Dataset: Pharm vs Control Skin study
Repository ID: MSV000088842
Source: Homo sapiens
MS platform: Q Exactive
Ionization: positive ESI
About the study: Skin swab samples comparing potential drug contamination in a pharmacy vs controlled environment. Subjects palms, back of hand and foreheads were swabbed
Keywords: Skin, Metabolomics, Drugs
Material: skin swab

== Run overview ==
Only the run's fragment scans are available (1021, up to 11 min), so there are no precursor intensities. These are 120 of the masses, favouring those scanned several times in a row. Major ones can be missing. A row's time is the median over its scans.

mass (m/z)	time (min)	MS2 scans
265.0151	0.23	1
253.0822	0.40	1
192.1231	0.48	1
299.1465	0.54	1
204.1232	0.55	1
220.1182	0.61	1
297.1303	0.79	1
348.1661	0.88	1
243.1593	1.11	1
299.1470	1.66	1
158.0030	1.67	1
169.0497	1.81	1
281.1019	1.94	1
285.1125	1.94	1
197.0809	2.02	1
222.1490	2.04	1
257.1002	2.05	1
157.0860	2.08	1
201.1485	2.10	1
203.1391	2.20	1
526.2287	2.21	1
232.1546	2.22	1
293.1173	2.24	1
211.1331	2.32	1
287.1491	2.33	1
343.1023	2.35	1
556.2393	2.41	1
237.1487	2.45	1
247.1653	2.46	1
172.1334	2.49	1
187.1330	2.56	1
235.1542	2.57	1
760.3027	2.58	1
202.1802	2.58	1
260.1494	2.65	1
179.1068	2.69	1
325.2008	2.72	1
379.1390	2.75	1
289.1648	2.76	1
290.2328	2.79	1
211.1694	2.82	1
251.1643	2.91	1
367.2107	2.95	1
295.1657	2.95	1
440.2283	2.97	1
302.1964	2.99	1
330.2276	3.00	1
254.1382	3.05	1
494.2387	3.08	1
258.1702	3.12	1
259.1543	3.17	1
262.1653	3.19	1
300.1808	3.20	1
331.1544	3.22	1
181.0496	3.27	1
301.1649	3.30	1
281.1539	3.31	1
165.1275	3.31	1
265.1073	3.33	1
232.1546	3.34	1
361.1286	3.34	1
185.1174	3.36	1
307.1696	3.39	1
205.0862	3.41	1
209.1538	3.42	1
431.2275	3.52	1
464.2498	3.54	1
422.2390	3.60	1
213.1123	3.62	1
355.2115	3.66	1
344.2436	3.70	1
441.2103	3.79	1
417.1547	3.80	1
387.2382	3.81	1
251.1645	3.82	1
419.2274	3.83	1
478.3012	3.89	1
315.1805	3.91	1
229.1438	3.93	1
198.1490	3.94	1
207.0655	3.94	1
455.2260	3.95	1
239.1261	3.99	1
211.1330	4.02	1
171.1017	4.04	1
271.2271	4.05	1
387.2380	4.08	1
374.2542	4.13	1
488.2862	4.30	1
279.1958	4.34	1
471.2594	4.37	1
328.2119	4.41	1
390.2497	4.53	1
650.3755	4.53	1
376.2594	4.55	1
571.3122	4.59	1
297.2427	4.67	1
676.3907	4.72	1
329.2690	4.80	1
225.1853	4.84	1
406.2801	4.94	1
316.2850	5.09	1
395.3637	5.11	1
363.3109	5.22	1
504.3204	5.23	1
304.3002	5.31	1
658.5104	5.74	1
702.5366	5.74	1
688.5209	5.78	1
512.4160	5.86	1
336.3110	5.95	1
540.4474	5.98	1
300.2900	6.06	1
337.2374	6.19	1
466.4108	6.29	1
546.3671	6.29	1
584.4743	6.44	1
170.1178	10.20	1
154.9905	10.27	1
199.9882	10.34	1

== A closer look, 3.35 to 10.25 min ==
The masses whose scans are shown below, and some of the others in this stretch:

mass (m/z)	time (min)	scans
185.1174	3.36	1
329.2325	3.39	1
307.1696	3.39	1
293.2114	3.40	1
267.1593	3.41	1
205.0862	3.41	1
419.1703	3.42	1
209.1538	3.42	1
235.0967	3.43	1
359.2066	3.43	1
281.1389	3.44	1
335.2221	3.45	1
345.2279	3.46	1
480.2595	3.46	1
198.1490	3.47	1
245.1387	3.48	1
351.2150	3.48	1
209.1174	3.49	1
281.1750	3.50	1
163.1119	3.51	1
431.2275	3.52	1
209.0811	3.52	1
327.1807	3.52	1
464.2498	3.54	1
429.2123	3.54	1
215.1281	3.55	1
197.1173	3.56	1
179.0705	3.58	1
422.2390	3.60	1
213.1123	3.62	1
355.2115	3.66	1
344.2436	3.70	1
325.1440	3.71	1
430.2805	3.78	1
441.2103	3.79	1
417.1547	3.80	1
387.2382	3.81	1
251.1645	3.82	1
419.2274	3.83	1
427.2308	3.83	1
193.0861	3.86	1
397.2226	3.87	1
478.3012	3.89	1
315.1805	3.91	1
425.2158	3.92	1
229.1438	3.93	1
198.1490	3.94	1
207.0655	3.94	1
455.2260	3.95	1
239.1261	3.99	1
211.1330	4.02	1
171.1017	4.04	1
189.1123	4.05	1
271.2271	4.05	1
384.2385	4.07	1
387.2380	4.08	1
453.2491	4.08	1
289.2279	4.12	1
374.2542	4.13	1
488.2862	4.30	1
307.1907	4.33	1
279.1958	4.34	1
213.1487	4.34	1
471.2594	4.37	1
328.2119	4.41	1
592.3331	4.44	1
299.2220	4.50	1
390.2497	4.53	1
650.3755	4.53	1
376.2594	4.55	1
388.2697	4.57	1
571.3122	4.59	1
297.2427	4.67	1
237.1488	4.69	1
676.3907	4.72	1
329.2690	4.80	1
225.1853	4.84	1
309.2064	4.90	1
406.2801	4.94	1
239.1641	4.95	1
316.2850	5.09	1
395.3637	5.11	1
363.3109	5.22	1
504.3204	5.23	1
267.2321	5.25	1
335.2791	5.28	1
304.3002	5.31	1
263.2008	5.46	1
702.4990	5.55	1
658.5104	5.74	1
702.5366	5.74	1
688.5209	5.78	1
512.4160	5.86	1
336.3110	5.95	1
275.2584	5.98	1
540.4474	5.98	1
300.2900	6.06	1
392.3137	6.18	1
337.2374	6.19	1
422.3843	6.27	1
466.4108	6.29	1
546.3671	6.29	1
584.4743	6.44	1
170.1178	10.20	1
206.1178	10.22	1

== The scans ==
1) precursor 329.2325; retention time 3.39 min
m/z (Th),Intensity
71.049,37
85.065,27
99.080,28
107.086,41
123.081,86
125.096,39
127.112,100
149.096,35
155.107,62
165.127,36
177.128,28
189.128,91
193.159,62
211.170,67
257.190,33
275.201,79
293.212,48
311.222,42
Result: Ion formula C18H33O5+; adduct and structure open. Confidence 0.99.

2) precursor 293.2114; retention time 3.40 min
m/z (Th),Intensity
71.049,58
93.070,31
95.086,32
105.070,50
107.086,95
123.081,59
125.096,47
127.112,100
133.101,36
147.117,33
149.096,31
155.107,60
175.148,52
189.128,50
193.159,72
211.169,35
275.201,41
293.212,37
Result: Peaks explained: 193.159 C13H21O+, 127.112 C8H15O+, 107.086 C8H11+. Ion formula C18H29O3+; adduct and structure open. May be an in-source fragment. Confidence 1.00.

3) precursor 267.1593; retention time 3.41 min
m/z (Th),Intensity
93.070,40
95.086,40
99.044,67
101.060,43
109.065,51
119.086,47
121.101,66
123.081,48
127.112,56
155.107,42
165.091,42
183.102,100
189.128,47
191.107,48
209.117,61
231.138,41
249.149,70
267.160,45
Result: Ion formula C15H23O4+; adduct and structure open. Confidence 0.99.

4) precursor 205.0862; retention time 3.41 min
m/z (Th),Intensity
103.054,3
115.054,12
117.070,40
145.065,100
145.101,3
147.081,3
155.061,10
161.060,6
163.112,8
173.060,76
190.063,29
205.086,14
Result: Level 3: related to the [M+H-H2O]+ ion of Sinapyl alcohol, COc1cc(C=CCO)cc(OC)c1O, with +C (+12.0000 Da). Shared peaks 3, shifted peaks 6. Ion formula C12H13O3+. The scaffold is a hypothesis.

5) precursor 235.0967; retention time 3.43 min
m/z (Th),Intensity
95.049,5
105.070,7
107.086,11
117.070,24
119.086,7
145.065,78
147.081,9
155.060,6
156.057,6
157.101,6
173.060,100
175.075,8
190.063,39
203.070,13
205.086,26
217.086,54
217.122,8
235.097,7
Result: Likely formula C13H14O4 ([M+H]+, ion C13H15O4+). Confidence 0.75.

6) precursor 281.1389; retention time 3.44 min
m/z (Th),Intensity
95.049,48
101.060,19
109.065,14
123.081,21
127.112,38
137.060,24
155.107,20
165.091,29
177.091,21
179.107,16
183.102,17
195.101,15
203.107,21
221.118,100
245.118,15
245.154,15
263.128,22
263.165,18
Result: Likely formula C15H20O5 ([M+H]+, ion C15H21O5+). Confidence 0.75.
Candidates for C15H20O5 [M+H]+, with the chance of each:
  Phaseic acid, CC(C=CC1(O)C2(C)COC1(C)CC(=O)C2)=CC(=O)O (0.31)
  other (0.69)

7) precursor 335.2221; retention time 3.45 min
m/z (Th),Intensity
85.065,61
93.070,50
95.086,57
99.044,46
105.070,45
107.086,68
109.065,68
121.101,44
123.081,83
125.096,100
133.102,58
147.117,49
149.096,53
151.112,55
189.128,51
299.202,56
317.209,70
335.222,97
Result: Ion formula C20H31O4+; adduct and structure open. Confidence 1.00.

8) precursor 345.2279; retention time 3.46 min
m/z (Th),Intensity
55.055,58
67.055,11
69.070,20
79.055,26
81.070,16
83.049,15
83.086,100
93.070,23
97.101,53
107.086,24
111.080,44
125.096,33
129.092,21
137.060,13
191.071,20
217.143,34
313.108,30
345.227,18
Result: Fragments: 111.080 C7H11O+, 97.101 C7H13+, 83.086 C6H11+, 55.055 C4H7+. Ion formula C18H33O6+; adduct and structure open. Confidence 0.93.

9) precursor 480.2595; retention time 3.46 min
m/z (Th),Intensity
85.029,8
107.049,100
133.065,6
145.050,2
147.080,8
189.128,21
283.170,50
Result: Diagnostic: 107.049 hydroxybenzyl. C25H34O8, seen as [M+NH4]+. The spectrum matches 2-[1,7-bis(4-hydroxyphenyl)heptan-3-yloxy]-6-(hydroxymethyl)oxane-3,4,5-triol, OCC1OC(OC(CCCCc2ccc(O)cc2)CCc2ccc(O)cc2)C(O)C(O)C1O (MSI level 2). Stereochemistry is not determined. Compound class: Phenylpropanoids and polyketides / Diarylheptanoids.

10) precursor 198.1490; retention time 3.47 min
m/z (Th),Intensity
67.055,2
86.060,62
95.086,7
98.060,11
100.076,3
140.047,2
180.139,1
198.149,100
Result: Fragment formulas: 100.076 C5H10NO+, 98.060 C5H8NO+, 95.086 C7H11+, 86.060 C4H8NO+. Ion formula C11H20NO2+; adduct and structure open. Confidence 1.00.

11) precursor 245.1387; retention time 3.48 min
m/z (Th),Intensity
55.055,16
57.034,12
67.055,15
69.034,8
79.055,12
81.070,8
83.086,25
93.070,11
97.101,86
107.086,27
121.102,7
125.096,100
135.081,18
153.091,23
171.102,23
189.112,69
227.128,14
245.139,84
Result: Peaks explained: 189.112 C9H17O4+, 125.096 C8H13O+, 107.086 C8H11+, 97.101 C7H13+. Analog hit: Diethyl 2-methyl-3-oxosuccinate | CCOC(=O)C(=O)C(C)C(=O)OCC | [M+H]+ | delta +42.0470 | +C3H6. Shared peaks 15, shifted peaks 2. That gives C12H20O5 ([M+H]+). The link is tentative.

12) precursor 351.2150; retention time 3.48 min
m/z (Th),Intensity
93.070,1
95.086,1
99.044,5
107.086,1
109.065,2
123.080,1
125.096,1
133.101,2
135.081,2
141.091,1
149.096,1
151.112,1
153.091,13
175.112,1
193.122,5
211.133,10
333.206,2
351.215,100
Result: Best ion formula, uncertain: C18H32NaO5+. This ion alone may not settle the call. Confidence 0.58.

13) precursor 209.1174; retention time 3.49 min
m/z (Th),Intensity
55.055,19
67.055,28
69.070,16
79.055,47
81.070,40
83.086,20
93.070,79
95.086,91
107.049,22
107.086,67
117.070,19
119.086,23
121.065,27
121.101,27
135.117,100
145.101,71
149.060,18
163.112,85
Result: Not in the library, but it fragments like Dihydroactinidiolide (CC1(C)CCCC2(C)OC(=O)C=C12) offset by +27.9949 = +CO. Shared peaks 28, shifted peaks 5. Formula C12H16O3, [M+H]+. The link is tentative.

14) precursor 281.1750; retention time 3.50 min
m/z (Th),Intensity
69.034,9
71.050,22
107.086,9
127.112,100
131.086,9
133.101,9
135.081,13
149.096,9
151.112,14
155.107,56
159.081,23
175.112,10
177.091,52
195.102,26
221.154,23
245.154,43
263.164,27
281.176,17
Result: Peaks explained: 177.091 C11H13O2+, 155.107 C9H15O2+, 127.112 C8H15O+. Ion formula C16H25O4+; adduct and structure open. Confidence 0.99.

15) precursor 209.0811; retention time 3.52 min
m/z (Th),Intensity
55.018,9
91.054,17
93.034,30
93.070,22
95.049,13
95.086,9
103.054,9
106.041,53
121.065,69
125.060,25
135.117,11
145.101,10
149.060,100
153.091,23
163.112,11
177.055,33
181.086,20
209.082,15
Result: Ion formula C11H13O4+; adduct and structure open. Confidence 1.00.

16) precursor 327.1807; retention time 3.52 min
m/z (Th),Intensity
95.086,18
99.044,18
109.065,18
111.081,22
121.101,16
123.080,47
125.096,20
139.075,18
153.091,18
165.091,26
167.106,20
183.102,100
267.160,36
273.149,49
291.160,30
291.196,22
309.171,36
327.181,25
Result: Ion formula C17H27O6+; adduct and structure open. Confidence 0.94.

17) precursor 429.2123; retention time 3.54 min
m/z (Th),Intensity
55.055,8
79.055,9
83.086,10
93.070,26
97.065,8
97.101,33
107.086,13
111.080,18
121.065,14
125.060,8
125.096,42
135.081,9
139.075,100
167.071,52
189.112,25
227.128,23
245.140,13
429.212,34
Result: Fragments: 167.071 C9H11O3+, 139.075 C8H11O2+, 125.096 C8H13O+. Ion formula C21H33O9+; adduct and structure open. Confidence 0.95.

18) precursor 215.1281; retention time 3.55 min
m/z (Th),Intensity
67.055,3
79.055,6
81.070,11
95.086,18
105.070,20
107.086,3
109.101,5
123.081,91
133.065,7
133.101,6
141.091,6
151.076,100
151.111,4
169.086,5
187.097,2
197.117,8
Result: Ion formula C11H19O4+; adduct and structure open. Confidence 1.00. Class: Fatty Acyls. May be an in-source fragment.

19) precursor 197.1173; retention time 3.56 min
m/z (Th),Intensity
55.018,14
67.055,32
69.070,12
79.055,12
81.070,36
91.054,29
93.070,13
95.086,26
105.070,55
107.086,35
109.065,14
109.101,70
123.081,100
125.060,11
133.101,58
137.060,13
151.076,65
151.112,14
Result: Ion formula C11H17O3+; adduct and structure open. Confidence 1.00.

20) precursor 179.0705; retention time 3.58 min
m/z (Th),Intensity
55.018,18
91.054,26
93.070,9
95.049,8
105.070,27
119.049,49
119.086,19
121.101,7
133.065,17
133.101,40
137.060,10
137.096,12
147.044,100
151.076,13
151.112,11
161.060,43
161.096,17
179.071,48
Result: Ion formula C10H11O3+; adduct and structure open. May be an in-source fragment. Confidence 1.00.

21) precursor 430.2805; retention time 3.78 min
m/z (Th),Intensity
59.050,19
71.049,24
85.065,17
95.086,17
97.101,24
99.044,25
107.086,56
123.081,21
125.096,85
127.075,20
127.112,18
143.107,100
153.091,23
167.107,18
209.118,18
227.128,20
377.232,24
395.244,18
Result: Fragment formulas: 143.107 C8H15O2+, 125.096 C8H13O+, 107.086 C8H11+, 99.044 C5H7O2+. Likely formula C22H36O7 ([M+NH4]+, ion C22H40NO7+). Confidence 0.95.

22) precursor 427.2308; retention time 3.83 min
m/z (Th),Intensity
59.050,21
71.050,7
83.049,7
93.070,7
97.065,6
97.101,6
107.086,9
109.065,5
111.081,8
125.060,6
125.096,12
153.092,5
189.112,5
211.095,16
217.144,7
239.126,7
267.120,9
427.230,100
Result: Peaks explained: 211.095 C9H16NaO4+, 125.096 C8H13O+, 59.050 C3H7O+. Likely formula C20H36O8 ([M+Na]+, ion C20H36NaO8+). Confidence 0.92.

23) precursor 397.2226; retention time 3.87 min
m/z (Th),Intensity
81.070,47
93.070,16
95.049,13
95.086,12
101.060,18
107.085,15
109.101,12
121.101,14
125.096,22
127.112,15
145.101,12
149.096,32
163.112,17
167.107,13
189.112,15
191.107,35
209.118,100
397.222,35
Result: Ion formula C21H33O7+; adduct and structure open. This ion alone may not settle the call. Confidence 0.91.

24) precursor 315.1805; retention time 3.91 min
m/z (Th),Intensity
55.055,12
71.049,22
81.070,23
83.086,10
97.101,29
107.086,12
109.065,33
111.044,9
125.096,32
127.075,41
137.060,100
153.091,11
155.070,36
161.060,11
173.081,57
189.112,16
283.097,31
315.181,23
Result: Peaks explained: 173.081 C8H13O4+, 137.060 C8H9O2+, 127.075 C7H11O2+. Ion formula C16H27O6+; adduct and structure open. Confidence 0.93.

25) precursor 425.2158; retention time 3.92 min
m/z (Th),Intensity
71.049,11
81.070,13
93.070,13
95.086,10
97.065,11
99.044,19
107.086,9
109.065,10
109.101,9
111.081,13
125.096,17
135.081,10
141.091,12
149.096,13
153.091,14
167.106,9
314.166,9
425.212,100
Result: Candidate ion formulas, none certain: C26H33O3S+ 0.23. By mass alone: 153.091 C9H13O2+, 125.096 C8H13O+, 99.044 C5H7O2+, 93.070 C7H9+, 81.070 C6H9+.

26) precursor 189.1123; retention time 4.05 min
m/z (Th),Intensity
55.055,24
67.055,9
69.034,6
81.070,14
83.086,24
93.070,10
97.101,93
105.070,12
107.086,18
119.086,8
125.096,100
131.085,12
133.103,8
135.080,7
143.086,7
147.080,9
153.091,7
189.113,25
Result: Assigned ions: 125.096 C8H13O+, 97.101 C7H13+, 83.086 C6H11+, 55.055 C4H7+. Ion formula C9H17O4+; adduct and structure open. Confidence 1.00. Class: Fatty Acyls.

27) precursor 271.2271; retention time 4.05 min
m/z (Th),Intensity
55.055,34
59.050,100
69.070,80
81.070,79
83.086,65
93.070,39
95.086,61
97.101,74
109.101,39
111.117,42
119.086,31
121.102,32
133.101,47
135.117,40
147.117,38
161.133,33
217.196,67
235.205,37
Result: Likely formula C16H30O3 ([M+H]+, ion C16H31O3+). Confidence 0.85.

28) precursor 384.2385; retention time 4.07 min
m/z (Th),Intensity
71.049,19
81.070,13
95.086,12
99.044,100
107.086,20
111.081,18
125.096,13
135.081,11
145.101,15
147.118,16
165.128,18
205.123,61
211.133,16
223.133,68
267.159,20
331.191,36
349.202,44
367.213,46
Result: Likely formula C20H30O6 ([M+NH4]+, ion C20H34NO6+). Confidence 0.94.

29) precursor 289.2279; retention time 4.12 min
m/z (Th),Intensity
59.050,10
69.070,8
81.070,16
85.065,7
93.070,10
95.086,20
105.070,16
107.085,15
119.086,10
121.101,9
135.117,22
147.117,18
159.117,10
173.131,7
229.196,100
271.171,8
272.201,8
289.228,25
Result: Fragments: 229.196 C17H25+, 135.117 C10H15+, 95.086 C7H11+. Ion formula C18H29N2O+; adduct and structure open. Confidence 0.96.

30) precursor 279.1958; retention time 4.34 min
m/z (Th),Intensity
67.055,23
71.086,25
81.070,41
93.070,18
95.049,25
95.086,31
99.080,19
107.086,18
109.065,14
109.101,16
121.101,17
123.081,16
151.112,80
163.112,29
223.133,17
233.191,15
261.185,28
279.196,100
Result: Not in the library, but it fragments like FA 18:3;O offset by -16.0313 = -CH4. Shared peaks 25, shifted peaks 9. Ion C17H27O3+, neutral C17H26O3. The formula is firmer than the structure.

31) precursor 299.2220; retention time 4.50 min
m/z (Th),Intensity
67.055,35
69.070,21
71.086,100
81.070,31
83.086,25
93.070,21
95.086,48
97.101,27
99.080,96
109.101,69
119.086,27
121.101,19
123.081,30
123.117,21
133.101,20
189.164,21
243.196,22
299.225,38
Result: Ion formula C17H31O4+; adduct and structure open. Confidence 1.00.

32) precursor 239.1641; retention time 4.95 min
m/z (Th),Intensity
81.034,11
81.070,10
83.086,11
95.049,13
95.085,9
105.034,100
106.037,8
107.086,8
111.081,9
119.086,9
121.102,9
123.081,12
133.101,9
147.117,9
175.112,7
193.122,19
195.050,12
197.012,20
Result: Likely formula C14H22O3 ([M+H]+, ion C14H23O3+). Confidence 0.91.
Candidates for C14H22O3 [M+H]+, with the chance of each:
  CCOC(=O)CCCCCCCc1ccco1 (in silico) (0.13)
  other (0.87)

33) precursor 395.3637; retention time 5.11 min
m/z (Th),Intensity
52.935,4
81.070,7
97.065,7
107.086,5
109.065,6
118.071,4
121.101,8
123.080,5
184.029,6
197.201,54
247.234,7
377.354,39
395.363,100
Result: Best ion formula, uncertain: C24H47N2O2+. Confidence 0.87.

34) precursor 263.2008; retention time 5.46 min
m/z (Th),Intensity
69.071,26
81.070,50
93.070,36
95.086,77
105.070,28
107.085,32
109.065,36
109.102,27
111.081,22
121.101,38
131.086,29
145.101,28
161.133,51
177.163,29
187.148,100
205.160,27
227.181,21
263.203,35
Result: Ion formula C17H27O2+; adduct and structure open. Confidence 1.00.

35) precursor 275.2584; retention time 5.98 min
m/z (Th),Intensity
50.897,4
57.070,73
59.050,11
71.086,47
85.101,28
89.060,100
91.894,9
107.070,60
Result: Tentatively 2-(2-dodecoxyethoxy)ethanol, CCCCCCCCCCCCOCCOCCO or a related isomer (C16H34O3, [M+H]+). Confidence 0.61. Class: Organooxygen compounds.

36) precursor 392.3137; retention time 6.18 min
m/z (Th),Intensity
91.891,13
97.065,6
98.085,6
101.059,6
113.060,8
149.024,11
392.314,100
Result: Best ion formula, uncertain: C22H43NNaO3+. This ion alone may not settle the call.

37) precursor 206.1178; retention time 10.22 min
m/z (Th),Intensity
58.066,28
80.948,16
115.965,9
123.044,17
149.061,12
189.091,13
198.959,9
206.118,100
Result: Ion formula C12H16NO2+; adduct and structure open. A better scan would help confirm this. Confidence 0.97.

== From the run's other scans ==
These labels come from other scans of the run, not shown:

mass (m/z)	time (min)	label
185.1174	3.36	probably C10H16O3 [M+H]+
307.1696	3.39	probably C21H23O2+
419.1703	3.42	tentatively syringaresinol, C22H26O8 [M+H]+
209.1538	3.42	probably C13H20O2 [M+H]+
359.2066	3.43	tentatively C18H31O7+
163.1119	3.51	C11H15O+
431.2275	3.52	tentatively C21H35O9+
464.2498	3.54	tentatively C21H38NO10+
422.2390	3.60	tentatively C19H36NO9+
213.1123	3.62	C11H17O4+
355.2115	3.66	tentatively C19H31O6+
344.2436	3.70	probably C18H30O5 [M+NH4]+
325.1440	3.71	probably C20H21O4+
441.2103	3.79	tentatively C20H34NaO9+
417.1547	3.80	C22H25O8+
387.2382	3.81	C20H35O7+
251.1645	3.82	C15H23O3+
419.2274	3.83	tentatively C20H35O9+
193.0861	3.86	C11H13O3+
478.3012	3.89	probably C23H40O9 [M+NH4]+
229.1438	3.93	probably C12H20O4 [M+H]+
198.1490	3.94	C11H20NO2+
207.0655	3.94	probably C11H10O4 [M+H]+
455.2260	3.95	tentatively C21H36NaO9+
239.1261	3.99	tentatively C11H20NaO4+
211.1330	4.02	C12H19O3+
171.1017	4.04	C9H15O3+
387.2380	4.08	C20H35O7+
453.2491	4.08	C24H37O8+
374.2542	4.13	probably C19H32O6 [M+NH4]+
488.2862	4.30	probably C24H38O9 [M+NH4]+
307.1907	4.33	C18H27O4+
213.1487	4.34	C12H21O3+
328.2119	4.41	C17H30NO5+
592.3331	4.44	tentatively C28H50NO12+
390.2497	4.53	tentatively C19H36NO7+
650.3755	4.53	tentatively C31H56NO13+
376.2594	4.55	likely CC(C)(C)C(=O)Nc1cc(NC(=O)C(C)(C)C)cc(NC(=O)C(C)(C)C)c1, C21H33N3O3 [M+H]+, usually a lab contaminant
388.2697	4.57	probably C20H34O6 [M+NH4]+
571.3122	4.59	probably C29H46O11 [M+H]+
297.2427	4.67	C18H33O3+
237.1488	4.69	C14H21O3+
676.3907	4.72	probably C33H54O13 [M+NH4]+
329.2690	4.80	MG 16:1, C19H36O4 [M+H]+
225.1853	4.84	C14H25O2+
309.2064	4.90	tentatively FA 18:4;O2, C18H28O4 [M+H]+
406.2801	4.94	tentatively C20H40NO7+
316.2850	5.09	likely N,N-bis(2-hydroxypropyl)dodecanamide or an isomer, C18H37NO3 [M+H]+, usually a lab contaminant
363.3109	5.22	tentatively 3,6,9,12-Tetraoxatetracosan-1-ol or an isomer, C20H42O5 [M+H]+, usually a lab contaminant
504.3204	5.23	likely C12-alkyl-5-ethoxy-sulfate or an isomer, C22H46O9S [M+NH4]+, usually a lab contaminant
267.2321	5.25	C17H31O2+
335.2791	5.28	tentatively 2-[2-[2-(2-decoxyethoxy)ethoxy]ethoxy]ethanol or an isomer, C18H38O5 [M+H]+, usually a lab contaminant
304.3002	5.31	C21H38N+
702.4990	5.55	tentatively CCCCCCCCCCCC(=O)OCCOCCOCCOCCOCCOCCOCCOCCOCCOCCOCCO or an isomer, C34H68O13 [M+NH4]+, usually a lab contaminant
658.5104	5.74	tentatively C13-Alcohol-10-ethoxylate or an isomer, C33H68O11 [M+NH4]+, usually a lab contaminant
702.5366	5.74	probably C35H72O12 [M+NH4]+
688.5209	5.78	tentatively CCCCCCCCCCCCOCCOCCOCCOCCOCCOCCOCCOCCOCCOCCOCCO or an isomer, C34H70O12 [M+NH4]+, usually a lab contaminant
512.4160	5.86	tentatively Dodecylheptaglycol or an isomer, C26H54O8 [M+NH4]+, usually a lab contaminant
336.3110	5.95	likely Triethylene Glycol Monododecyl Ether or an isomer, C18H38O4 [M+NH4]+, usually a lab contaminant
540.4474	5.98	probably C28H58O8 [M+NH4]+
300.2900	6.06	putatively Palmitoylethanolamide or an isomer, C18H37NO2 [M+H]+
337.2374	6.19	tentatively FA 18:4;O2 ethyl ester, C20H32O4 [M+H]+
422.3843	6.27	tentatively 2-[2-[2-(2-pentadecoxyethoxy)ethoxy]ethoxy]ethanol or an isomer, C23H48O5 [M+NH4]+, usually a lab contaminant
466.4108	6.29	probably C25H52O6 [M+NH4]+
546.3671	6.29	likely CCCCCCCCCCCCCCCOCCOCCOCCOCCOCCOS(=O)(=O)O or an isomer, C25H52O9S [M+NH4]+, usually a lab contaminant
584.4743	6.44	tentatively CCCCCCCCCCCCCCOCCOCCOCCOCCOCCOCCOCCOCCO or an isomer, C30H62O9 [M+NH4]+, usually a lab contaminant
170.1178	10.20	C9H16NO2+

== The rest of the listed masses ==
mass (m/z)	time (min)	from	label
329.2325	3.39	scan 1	C18H33O5+
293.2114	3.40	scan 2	C18H29O3+
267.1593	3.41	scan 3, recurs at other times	C15H23O4+ (perhaps background, or a peak's tail)
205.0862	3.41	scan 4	C12H13O3+
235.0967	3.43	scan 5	probably C13H14O4 [M+H]+
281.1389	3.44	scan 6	probably C15H20O5 [M+H]+
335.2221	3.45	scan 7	C20H31O4+
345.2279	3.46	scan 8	C18H33O6+
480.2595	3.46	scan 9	putatively 2-[1,7-bis(4-hydroxyphenyl)heptan-3-yloxy]-6-(hydroxymethyl)oxane-3,4,5-triol or an isomer, C25H34O8 [M+NH4]+
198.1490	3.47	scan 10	C11H20NO2+
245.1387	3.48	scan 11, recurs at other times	probably C12H20O5 [M+H]+ (perhaps background, or a peak's tail)
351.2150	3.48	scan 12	tentatively C18H32NaO5+
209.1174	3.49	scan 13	probably C12H16O3 [M+H]+
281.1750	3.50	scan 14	C16H25O4+
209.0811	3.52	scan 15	C11H13O4+
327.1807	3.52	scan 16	C17H27O6+
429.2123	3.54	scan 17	C21H33O9+
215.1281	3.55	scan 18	C11H19O4+
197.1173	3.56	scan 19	C11H17O3+
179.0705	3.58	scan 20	C10H11O3+
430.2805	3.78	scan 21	probably C22H36O7 [M+NH4]+
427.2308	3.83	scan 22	probably C20H36O8 [M+Na]+
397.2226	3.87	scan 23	probably C21H33O7+
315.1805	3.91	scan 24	C16H27O6+
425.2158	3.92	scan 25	unlabelled
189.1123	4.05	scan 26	C9H17O4+
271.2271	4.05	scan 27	probably C16H30O3 [M+H]+
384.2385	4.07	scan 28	probably C20H30O6 [M+NH4]+
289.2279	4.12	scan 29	C18H29N2O+
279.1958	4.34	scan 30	C17H27O3+
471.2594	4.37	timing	probably [M+H]+ of the molecule that gives 488.2862 (C24H38O9)
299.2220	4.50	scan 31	C17H31O4+
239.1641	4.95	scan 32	probably C14H22O3 [M+H]+
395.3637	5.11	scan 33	tentatively C24H47N2O2+
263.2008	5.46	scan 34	C17H27O2+
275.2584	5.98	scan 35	tentatively 2-(2-dodecoxyethoxy)ethanol or an isomer, C16H34O3 [M+H]+, usually a lab contaminant
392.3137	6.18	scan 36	tentatively C22H43NNaO3+
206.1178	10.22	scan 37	probably C12H16NO2+

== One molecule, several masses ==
- At 4.30 min, 2 masses probably come from one molecule, C24H38O9: 488.2862 [M+NH4]+ and 471.2594 [M+H]+.